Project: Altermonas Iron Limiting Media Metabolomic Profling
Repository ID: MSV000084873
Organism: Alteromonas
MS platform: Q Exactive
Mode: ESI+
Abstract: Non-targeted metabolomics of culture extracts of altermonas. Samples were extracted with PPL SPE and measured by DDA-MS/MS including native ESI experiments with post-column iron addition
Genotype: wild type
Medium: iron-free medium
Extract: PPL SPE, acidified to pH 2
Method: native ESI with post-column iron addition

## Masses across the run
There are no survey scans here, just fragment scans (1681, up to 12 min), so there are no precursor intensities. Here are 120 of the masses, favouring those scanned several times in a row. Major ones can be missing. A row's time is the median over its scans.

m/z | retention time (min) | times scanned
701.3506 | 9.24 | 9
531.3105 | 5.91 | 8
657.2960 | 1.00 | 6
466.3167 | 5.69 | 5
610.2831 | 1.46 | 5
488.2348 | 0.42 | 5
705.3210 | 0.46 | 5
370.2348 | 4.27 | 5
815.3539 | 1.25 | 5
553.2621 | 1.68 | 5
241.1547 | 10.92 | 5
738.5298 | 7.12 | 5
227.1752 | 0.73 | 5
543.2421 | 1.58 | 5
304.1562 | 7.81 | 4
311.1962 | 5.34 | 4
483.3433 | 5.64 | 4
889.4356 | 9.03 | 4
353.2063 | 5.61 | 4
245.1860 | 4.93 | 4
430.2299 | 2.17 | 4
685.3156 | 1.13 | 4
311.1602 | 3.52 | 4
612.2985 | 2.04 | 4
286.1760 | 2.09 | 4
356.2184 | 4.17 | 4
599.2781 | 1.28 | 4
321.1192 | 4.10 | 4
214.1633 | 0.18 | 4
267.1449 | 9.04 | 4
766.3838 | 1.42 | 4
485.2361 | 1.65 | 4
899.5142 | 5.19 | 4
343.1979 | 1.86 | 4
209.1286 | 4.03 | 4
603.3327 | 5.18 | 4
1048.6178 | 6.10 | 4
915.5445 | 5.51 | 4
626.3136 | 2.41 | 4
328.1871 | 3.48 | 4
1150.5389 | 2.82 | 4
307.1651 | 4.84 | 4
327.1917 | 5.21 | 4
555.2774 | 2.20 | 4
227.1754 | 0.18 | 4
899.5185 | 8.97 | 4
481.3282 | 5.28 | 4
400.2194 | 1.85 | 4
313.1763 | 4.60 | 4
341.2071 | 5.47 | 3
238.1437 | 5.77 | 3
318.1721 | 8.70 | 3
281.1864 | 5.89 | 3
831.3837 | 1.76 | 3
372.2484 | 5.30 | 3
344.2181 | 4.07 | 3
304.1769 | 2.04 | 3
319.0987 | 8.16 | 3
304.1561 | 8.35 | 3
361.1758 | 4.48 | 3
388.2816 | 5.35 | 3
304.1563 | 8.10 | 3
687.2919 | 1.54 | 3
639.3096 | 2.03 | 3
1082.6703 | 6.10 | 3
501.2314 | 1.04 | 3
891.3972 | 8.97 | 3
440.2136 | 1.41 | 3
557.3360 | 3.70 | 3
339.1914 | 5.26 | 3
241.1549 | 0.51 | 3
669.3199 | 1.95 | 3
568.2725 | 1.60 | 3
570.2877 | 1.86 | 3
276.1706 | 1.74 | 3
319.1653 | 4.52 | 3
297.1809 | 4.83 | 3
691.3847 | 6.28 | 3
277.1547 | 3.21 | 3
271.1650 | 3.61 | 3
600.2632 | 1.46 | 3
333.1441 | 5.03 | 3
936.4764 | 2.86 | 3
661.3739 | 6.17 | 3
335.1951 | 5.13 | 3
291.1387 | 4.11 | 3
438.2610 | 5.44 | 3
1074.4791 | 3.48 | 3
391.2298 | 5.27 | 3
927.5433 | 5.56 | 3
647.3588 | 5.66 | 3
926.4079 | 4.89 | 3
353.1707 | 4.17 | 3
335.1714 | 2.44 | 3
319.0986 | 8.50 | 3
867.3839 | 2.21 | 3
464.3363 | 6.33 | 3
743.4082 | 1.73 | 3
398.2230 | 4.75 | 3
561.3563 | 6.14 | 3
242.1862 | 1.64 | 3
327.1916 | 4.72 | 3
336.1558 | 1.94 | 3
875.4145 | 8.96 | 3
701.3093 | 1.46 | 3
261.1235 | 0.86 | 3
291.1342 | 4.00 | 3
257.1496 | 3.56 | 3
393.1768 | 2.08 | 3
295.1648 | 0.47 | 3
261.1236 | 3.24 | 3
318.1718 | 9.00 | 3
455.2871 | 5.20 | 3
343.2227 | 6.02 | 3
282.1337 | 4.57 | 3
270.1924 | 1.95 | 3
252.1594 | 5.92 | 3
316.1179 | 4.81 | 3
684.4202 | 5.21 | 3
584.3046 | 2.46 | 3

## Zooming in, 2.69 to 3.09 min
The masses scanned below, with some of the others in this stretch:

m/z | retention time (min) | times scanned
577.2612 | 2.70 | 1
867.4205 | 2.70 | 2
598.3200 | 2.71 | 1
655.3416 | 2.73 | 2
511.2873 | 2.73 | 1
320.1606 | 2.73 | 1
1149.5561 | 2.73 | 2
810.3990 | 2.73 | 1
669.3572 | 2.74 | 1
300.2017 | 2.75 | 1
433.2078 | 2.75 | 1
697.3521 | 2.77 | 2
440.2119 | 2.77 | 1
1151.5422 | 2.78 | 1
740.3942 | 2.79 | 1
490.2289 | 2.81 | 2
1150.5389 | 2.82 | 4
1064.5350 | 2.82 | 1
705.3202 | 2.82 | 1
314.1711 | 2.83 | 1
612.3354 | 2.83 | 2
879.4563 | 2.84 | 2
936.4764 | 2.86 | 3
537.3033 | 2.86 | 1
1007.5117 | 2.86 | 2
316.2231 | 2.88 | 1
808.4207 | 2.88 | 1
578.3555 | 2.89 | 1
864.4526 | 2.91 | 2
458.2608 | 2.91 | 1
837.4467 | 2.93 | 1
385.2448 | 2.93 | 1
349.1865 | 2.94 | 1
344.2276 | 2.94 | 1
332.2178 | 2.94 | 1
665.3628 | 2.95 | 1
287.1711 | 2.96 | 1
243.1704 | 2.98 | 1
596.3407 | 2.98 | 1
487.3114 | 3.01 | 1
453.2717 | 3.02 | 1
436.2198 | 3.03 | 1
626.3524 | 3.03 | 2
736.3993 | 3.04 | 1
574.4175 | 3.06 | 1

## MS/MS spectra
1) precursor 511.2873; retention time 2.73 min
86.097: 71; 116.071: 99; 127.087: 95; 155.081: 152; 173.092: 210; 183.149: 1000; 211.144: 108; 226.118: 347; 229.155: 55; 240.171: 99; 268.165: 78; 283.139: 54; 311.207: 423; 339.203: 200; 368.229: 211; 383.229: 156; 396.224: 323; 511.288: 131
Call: Likely formula C23H38N6O7 ([M+H]+, ion C23H39N6O7+). Likely class: Polypeptides.
Assigned peaks:
86.097 = C5H12N+
116.071 = C5H10NO2+
127.087 = C6H11N2O+
155.081 = C7H11N2O2+
173.092 = C7H13N2O3+
183.149 = C10H19N2O+
211.144 = C11H19N2O2+
226.118 = C10H16N3O3+
229.155 = C11H21N2O3+
240.171 = C12H22N3O2+
268.165 = C13H22N3O3+
283.139 = C12H19N4O4+
339.203 = C16H27N4O4+ (loss of C7H12N2O3)
368.229 = C17H30N5O4+ (loss of C6H9NO3)
383.229 = C18H31N4O5+ (loss of C5H8N2O2)
396.224 = C18H30N5O5+ (loss of C5H9NO2)
511.288 = C23H39N6O7+ precursor

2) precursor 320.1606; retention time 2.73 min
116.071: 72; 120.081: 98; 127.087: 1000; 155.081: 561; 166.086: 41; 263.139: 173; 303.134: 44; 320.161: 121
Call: Likely Gly-Pro-Phe, NCC(=O)N1CCCC1C(=O)NC(Cc1ccccc1)C(=O)O or a close isomer (C16H21N3O4, [M+H]+). Likely class: Polypeptides.
Assigned peaks:
116.071 = C5H10NO2+
120.081 = C8H10N+
127.087 = C6H11N2O+ (loss of C10H11NO3)
155.081 = C7H11N2O2+ (loss of C9H11NO2)
166.086 = C9H12NO2+ (loss of C7H10N2O2)
263.139 = C14H19N2O3+ (loss of C2H3NO)
303.134 = C16H19N2O4+ (loss of NH3)
320.161 = C16H22N3O4+ precursor

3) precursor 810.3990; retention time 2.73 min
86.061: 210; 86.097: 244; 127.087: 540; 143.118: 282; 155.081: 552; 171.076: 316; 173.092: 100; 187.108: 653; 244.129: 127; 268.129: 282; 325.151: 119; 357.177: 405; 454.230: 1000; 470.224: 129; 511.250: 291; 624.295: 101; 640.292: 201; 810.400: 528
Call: Ion formula probably C35H56N9O13+.
Assigned peaks:
86.061 = C4H8NO+
86.097 = C5H12N+
127.087 = C6H11N2O+
143.118 = C7H15N2O+
155.081 = C7H11N2O2+
171.076 = C7H11N2O3+
173.092 = C7H13N2O3+
187.108 = C8H15N2O3+
244.129 = C10H18N3O4+
810.400 = C35H56N9O13+ precursor

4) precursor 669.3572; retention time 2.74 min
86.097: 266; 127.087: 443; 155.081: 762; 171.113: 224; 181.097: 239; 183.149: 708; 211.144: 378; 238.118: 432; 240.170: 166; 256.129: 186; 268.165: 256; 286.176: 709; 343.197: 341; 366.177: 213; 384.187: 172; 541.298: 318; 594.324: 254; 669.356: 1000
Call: Likely formula C29H48N8O10 ([M+H]+, ion C29H49N8O10+). Likely class: Polypeptides.
Assigned peaks:
86.097 = C5H12N+
127.087 = C6H11N2O+
155.081 = C7H11N2O2+
171.113 = C8H15N2O2+
181.097 = C9H13N2O2+
183.149 = C10H19N2O+
211.144 = C11H19N2O2+
238.118 = C11H16N3O3+
240.170 = C12H22N3O2+
256.129 = C11H18N3O4+
268.165 = C13H22N3O3+
286.176 = C13H24N3O4+
594.324 = C27H44N7O8+ (loss of C2H5NO2)
669.356 = C29H49N8O10+ precursor
Chance of each structure for C29H48N8O10 [M+H]+:
CC(C)CC(NC(=O)C1CCCN1C(=O)CNC(=O)C(NC(=O)C1CCCN1C(=O)CNC(=O)C(C)N)C(C)O)C(=O)NCC(=O)O (in silico) (0.11)
something else (0.89)

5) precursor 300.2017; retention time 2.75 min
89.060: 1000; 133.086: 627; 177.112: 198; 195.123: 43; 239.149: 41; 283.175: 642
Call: [M+NH4]+ of C12H26O7: Hexaethylene glycol, OCCOCCOCCOCCOCCOCCO. Likely class: Organooxygen compounds.
Assigned peaks:
89.060 = C4H9O2+ (piece *CCOCCO)
133.086 = C6H13O3+ (piece *CCOCCOCCO)
195.123 = C8H19O5+ (piece *OCCOCCOCCOCCO)
239.149 = C10H23O6+ (piece *OCCOCCOCCOCCOCCO)
283.175 = C12H27O7+ (loss of NH3)
Chance of each structure for C12H26O7 [M+NH4]+:
Hexaethylene glycol, OCCOCCOCCOCCOCCOCCO (0.95)
something else (0.05)

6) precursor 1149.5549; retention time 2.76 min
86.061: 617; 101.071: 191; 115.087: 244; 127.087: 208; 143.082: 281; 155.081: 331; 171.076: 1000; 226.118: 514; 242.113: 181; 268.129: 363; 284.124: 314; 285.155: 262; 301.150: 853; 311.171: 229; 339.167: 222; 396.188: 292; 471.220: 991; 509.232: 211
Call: Small ions: 171.076 C7H11N2O3+, 143.082 C6H11N2O2+, 115.087 C5H11N2O+, 101.071 C4H9N2O+, 86.061 C4H8NO+. Formula: undetermined. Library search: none.

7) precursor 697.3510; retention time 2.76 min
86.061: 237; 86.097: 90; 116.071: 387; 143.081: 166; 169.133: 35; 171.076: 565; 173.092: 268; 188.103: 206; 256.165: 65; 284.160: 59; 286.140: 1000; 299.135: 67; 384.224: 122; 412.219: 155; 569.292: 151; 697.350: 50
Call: Tentatively CC(C)CC(NC(=O)CNC(=O)C1CC(O)CN1C(=O)C(C)NC(=O)CN)C(=O)N1CC(O)CC1C(=O)NCC(=O)N1CCCC1C(=O)O or a related isomer (C30H48N8O11, [M+H]+).
Assigned peaks:
86.061 = C4H8NO+
86.097 = C5H12N+
116.071 = C5H10NO2+
143.081 = C6H11N2O2+
171.076 = C7H11N2O3+
173.092 = C7H13N2O3+
188.103 = C7H14N3O3+
256.165 = C12H22N3O3+
284.160 = C13H22N3O4+
697.350 = C30H49N8O11+ precursor
Chance of each structure for C30H48N8O11 [M+H]+:
CC(C)CC(NC(=O)CNC(=O)C1CC(O)CN1C(=O)C(C)NC(=O)CN)C(=O)N1CC(O)CC1C(=O)NCC(=O)N1CCCC1C(=O)O (0.11)
something else (0.89)

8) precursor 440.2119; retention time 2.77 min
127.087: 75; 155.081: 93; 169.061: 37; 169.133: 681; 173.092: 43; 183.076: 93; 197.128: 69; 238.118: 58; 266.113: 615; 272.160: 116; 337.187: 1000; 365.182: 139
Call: Likely formula C19H29N5O7 ([M+H]+, ion C19H30N5O7+). Likely class: Polypeptides.
Assigned peaks:
127.087 = C6H11N2O+
155.081 = C7H11N2O2+
169.133 = C9H17N2O+
173.092 = C7H13N2O3+
183.076 = C8H11N2O3+
197.128 = C10H17N2O2+
238.118 = C11H16N3O3+
266.113 = C12H16N3O4+ (loss of C7H14N2O3)
272.160 = C12H22N3O4+ (loss of C7H8N2O3)
337.187 = C16H25N4O4+ (loss of C3H5NO3)
365.182 = C17H25N4O5+ (loss of C2H5NO2)
Chance of each structure for C19H29N5O7 [M+H]+:
CC(C)C(NC(=O)C1CCCN1C(=O)CNC(=O)C1CCC(=O)N1)C(=O)NCC(=O)O (in silico) (0.22)
something else (0.78)

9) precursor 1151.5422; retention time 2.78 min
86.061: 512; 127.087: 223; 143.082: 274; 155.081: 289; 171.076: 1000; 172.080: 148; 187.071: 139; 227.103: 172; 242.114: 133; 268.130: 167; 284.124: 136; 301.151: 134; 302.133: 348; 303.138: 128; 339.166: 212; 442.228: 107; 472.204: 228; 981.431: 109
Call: Small ions: 171.076 C7H11N2O3+, 143.082 C6H11N2O2+, 86.061 C4H8NO+. Formula: undetermined. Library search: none.

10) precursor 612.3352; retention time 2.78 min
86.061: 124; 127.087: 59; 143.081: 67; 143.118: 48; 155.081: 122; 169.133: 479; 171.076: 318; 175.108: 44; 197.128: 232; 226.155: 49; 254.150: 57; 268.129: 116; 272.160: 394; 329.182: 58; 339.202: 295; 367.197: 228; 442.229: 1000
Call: Ion formula probably C27H46N7O9+.
Assigned peaks:
86.061 = C4H8NO+
127.087 = C6H11N2O+
143.081 = C6H11N2O2+
143.118 = C7H15N2O+
155.081 = C7H11N2O2+
169.133 = C9H17N2O+
171.076 = C7H11N2O3+
175.108 = C7H15N2O3+
197.128 = C10H17N2O2+
226.155 = C11H20N3O2+
254.150 = C12H20N3O3+
268.129 = C12H18N3O4+
272.160 = C12H22N3O4+
442.229 = C19H32N5O7+ (loss of C8H14N2O2)

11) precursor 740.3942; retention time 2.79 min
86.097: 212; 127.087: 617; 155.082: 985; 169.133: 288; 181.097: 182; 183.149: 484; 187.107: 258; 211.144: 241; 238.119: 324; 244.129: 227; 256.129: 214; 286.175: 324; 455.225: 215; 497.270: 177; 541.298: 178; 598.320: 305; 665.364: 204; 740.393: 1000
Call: Precursor loses C2H5NO2 to 665.364. Small ions: 127.087 C6H11N2O+, 86.097 C5H12N+. Possible markers: 86.097 (leucine or isoleucine immonium). Formula: undetermined. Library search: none.

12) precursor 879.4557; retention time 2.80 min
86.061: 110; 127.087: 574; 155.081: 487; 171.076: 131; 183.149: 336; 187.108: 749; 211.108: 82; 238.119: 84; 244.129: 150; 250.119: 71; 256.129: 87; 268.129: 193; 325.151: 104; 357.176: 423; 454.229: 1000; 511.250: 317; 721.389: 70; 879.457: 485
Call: Ion formula probably C39H63N10O13+.
Assigned peaks:
86.061 = C4H8NO+
127.087 = C6H11N2O+
155.081 = C7H11N2O2+
171.076 = C7H11N2O3+
183.149 = C10H19N2O+
187.108 = C8H15N2O3+
211.108 = C10H15N2O3+
238.119 = C11H16N3O3+
244.129 = C10H18N3O4+
250.119 = C12H16N3O3+
256.129 = C11H18N3O4+
879.457 = C39H63N10O13+ precursor

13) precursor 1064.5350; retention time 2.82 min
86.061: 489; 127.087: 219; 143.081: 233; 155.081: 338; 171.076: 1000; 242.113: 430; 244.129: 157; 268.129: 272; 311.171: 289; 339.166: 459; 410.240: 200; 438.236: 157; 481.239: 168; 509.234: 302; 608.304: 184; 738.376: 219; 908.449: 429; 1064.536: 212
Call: Small ions: 171.076 C7H11N2O3+, 143.081 C6H11N2O2+, 86.061 C4H8NO+. Formula: undetermined. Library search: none.

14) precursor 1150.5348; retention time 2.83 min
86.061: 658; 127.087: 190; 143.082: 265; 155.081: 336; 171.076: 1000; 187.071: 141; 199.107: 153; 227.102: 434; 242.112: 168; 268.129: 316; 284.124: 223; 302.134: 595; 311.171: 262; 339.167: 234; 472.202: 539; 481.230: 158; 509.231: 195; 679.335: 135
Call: Small ions: 171.076 C7H11N2O3+, 143.082 C6H11N2O2+, 127.087 C6H11N2O+, 86.061 C4H8NO+. Formula: undetermined. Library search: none.

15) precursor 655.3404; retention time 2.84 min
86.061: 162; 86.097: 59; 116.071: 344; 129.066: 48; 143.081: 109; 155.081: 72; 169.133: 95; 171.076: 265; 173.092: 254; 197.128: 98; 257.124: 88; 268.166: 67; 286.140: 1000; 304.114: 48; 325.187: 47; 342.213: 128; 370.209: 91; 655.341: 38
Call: Likely formula C28H46N8O10 ([M+H]+, ion C28H47N8O10+).
Assigned peaks:
86.061 = C4H8NO+
86.097 = C5H12N+
116.071 = C5H10NO2+
129.066 = C5H9N2O2+
143.081 = C6H11N2O2+
155.081 = C7H11N2O2+
169.133 = C9H17N2O+
171.076 = C7H11N2O3+
173.092 = C7H13N2O3+
197.128 = C10H17N2O2+
268.166 = C13H22N3O3+
655.341 = C28H47N8O10+ precursor

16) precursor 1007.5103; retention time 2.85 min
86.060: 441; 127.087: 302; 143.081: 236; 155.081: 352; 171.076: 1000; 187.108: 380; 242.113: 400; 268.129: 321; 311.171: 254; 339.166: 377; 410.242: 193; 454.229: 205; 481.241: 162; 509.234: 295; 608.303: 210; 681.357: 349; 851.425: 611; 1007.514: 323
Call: Small ions: 171.076 C7H11N2O3+, 143.081 C6H11N2O2+, 127.087 C6H11N2O+, 86.060 C4H8NO+. Formula: undetermined. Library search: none.

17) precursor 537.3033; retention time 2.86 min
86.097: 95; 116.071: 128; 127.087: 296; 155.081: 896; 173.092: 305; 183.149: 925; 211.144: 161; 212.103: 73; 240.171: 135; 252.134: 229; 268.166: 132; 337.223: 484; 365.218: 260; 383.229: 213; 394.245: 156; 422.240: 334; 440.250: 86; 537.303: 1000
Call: Tentatively CCC(C)C(NC(=O)C1CCCN1C(=O)CNC(=O)C1CCCN1)C(=O)NCC(=O)N1CCCC1C(=O)O or a related isomer (C25H40N6O7, [M+H]+). Likely class: Polypeptides.
Assigned peaks:
86.097 = C5H12N+
116.071 = C5H10NO2+
127.087 = C6H11N2O+
155.081 = C7H11N2O2+
173.092 = C7H13N2O3+
183.149 = C10H19N2O+
211.144 = C11H19N2O2+
212.103 = C9H14N3O3+
240.171 = C12H22N3O2+
252.134 = C12H18N3O3+
268.166 = C13H22N3O3+
365.218 = C18H29N4O4+ (loss of C7H12N2O3)
383.229 = C18H31N4O5+ (loss of C7H10N2O2)
394.245 = C19H32N5O4+ (loss of C6H9NO3)
422.240 = C20H32N5O5+ (loss of C5H9NO2)
440.250 = C20H34N5O6+ (loss of C5H7NO)
537.303 = C25H41N6O7+ precursor
Chance of each structure for C25H40N6O7 [M+H]+:
CCC(C)C(NC(=O)C1CCCN1C(=O)CNC(=O)C1CCCN1)C(=O)NCC(=O)N1CCCC1C(=O)O (0.29)
CC(C)CC(NC(=O)C1CCCN1C(=O)CNC(=O)C1CCCN1)C(=O)NCC(=O)N1CCCC1C(=O)O (in silico) (0.07)
something else (0.64)

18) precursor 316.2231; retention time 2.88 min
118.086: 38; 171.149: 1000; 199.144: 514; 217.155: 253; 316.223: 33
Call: Tentatively CC(C)C(N)C(=O)NC(C(=O)NC(C(=O)O)C(C)C)C(C)C or a related isomer (C15H29N3O4, [M+H]+).
Assigned peaks:
171.149 = C9H19N2O+ (loss of C6H11NO3)
199.144 = C10H19N2O2+ (loss of C5H11NO2)
217.155 = C10H21N2O3+ (loss of C5H9NO)
316.223 = C15H30N3O4+ precursor
Chance of each structure for C15H29N3O4 [M+H]+:
CC(C)C(N)C(=O)NC(C(=O)NC(C(=O)O)C(C)C)C(C)C (0.44)
something else (0.56)

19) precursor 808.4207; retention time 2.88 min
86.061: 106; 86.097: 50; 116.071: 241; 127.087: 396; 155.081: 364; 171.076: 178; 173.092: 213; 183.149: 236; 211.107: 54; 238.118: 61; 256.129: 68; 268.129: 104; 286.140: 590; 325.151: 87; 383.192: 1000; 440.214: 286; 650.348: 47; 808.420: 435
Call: Small ions: 173.092 C7H13N2O3+, 171.076 C7H11N2O3+, 127.087 C6H11N2O+, 116.071 C5H10NO2+, 86.097 C5H12N+, 86.061 C4H8NO+. Formula: undetermined. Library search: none.

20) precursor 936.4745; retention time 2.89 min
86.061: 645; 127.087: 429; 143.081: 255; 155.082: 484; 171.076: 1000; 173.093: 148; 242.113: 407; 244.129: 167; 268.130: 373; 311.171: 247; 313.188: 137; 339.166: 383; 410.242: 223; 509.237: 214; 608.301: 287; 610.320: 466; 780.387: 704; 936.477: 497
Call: Small ions: 171.076 C7H11N2O3+, 143.081 C6H11N2O2+, 127.087 C6H11N2O+, 86.061 C4H8NO+. Formula: undetermined. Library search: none.

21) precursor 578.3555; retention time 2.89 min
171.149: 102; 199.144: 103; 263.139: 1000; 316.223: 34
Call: Formula: undetermined. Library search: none.

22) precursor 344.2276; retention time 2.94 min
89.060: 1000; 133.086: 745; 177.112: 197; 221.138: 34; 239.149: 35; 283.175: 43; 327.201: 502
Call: [M+NH4]+ of C14H30O8: heptaethylene glycol, OCCOCCOCCOCCOCCOCCOCCO. Likely class: Organooxygen compounds.
Assigned peaks:
89.060 = C4H9O2+ (piece *CCOCCO)
133.086 = C6H13O3+ (piece *CCOCCOCCO)
177.112 = C8H17O4+ (piece *CCOCCOCCOCCO)
283.175 = C12H27O7+ (piece *OCCOCCOCCOCCOCCOCCO)
327.201 = C14H31O8+ (loss of NH3)
Chance of each structure for C14H30O8 [M+NH4]+:
heptaethylene glycol, OCCOCCOCCOCCOCCOCCOCCO (0.96)
something else (0.04)

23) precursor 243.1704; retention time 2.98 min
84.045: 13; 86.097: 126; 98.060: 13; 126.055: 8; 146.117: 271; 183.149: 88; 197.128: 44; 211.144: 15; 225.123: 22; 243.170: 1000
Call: Composition C12H23N2O3+; not identified further. Likely class: Carboxylic acids and derivatives.
Assigned peaks:
84.045 = C4H6NO+ (loss of C8H17NO2)
86.097 = C5H12N+ (loss of C7H11NO3)
98.060 = C5H8NO+ (loss of C7H15NO2)
146.117 = C7H16NO2+ (loss of C5H7NO)
183.149 = C10H19N2O+ (loss of C2H4O2)
197.128 = C10H17N2O2+ (loss of C2H6O)
211.144 = C11H19N2O2+ (loss of CH4O)
243.170 = C12H23N2O3+ precursor

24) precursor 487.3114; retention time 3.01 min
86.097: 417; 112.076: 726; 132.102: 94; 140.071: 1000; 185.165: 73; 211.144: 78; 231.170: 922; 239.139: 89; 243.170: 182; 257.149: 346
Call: Small ions: 112.076 C6H10NO+, 86.097 C5H12N+. Possible markers: 86.097 (leucine or isoleucine immonium). Formula: undetermined. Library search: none.

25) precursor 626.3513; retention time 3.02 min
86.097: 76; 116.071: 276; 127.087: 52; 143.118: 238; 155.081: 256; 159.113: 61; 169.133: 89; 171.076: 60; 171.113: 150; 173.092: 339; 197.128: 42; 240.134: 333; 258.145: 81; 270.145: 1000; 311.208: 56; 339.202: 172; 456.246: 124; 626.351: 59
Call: Likely formula C28H47N7O9 ([M+H]+, ion C28H48N7O9+). Likely class: Polypeptides.
Assigned peaks:
86.097 = C5H12N+
116.071 = C5H10NO2+
127.087 = C6H11N2O+
143.118 = C7H15N2O+
155.081 = C7H11N2O2+
159.113 = C7H15N2O2+
169.133 = C9H17N2O+
171.076 = C7H11N2O3+
171.113 = C8H15N2O2+
173.092 = C7H13N2O3+
197.128 = C10H17N2O2+
240.134 = C11H18N3O3+
270.145 = C12H20N3O4+
456.246 = C20H34N5O7+ (loss of C8H14N2O2)
626.351 = C28H48N7O9+ precursor

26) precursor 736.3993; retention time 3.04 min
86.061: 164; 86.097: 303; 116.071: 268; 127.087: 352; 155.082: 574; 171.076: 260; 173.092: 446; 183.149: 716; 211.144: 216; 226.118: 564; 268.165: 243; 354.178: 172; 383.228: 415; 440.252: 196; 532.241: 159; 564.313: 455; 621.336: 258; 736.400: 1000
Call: Likely formula C33H53N9O10 ([M+H]+, ion C33H54N9O10+).
Assigned peaks:
86.061 = C4H8NO+
86.097 = C5H12N+
116.071 = C5H10NO2+
127.087 = C6H11N2O+
155.082 = C7H11N2O2+
171.076 = C7H11N2O3+
173.092 = C7H13N2O3+
183.149 = C10H19N2O+
211.144 = C11H19N2O2+
226.118 = C10H16N3O3+
268.165 = C13H22N3O3+
532.241 = C25H34N5O8+
736.400 = C33H54N9O10+ precursor

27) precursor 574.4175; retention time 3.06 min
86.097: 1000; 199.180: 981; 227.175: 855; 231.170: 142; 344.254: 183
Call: Small ions: 86.097 C5H12N+. Possible markers: 86.097 (leucine or isoleucine immonium). Formula: undetermined. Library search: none.

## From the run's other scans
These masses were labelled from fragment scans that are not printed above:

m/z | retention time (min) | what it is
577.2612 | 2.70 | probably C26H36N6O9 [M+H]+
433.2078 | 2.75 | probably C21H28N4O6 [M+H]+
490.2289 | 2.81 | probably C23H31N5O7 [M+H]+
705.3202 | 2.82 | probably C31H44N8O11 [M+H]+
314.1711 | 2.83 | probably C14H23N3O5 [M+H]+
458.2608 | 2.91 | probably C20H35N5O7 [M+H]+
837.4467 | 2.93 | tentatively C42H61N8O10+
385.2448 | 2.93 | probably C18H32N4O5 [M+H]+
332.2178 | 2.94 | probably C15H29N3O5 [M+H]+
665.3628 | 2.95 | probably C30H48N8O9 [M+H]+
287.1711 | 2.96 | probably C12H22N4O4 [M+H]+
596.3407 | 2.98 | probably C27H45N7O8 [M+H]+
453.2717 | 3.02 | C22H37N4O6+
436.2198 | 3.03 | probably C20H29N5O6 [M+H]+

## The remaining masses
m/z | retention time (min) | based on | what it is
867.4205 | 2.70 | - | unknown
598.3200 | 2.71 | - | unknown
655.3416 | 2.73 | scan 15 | probably C28H46N8O10 [M+H]+
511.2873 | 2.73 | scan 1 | probably C23H38N6O7 [M+H]+
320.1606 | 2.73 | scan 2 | likely Gly-Pro-Phe or an isomer, C16H21N3O4 [M+H]+
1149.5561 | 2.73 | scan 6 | unknown
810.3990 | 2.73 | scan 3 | tentatively C35H56N9O13+
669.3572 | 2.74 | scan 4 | probably C29H48N8O10 [M+H]+
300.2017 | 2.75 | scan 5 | Hexaethylene glycol, C12H26O7 [M+NH4]+, usually a lab contaminant
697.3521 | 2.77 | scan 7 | tentatively CC(C)CC(NC(=O)CNC(=O)C1CC(O)CN1C(=O)C(C)NC(=O)CN)C(=O)N1CC(O)CC1C(=O)NCC(=O)N1CCCC1C(=O)O or an isomer, C30H48N8O11 [M+H]+
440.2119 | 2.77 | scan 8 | probably C19H29N5O7 [M+H]+
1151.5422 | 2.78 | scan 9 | unknown
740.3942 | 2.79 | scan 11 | unknown
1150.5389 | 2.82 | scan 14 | unknown
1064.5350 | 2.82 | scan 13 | unknown
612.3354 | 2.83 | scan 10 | tentatively C27H46N7O9+
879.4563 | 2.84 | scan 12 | tentatively C39H63N10O13+
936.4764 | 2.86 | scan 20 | unknown
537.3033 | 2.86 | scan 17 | tentatively CCC(C)C(NC(=O)C1CCCN1C(=O)CNC(=O)C1CCCN1)C(=O)NCC(=O)N1CCCC1C(=O)O or an isomer, C25H40N6O7 [M+H]+
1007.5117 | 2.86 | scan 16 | unknown
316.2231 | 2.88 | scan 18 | tentatively CC(C)C(N)C(=O)NC(C(=O)NC(C(=O)O)C(C)C)C(C)C or an isomer, C15H29N3O4 [M+H]+
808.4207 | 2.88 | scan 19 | unknown
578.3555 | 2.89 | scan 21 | unknown
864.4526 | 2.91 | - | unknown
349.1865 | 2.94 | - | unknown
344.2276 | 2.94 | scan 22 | heptaethylene glycol, C14H30O8 [M+NH4]+, usually a lab contaminant
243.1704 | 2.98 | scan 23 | C12H23N2O3+
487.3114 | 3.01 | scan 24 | unknown
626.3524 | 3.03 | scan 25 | probably C28H47N7O9 [M+H]+
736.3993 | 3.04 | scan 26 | probably C33H53N9O10 [M+H]+
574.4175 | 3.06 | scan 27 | unknown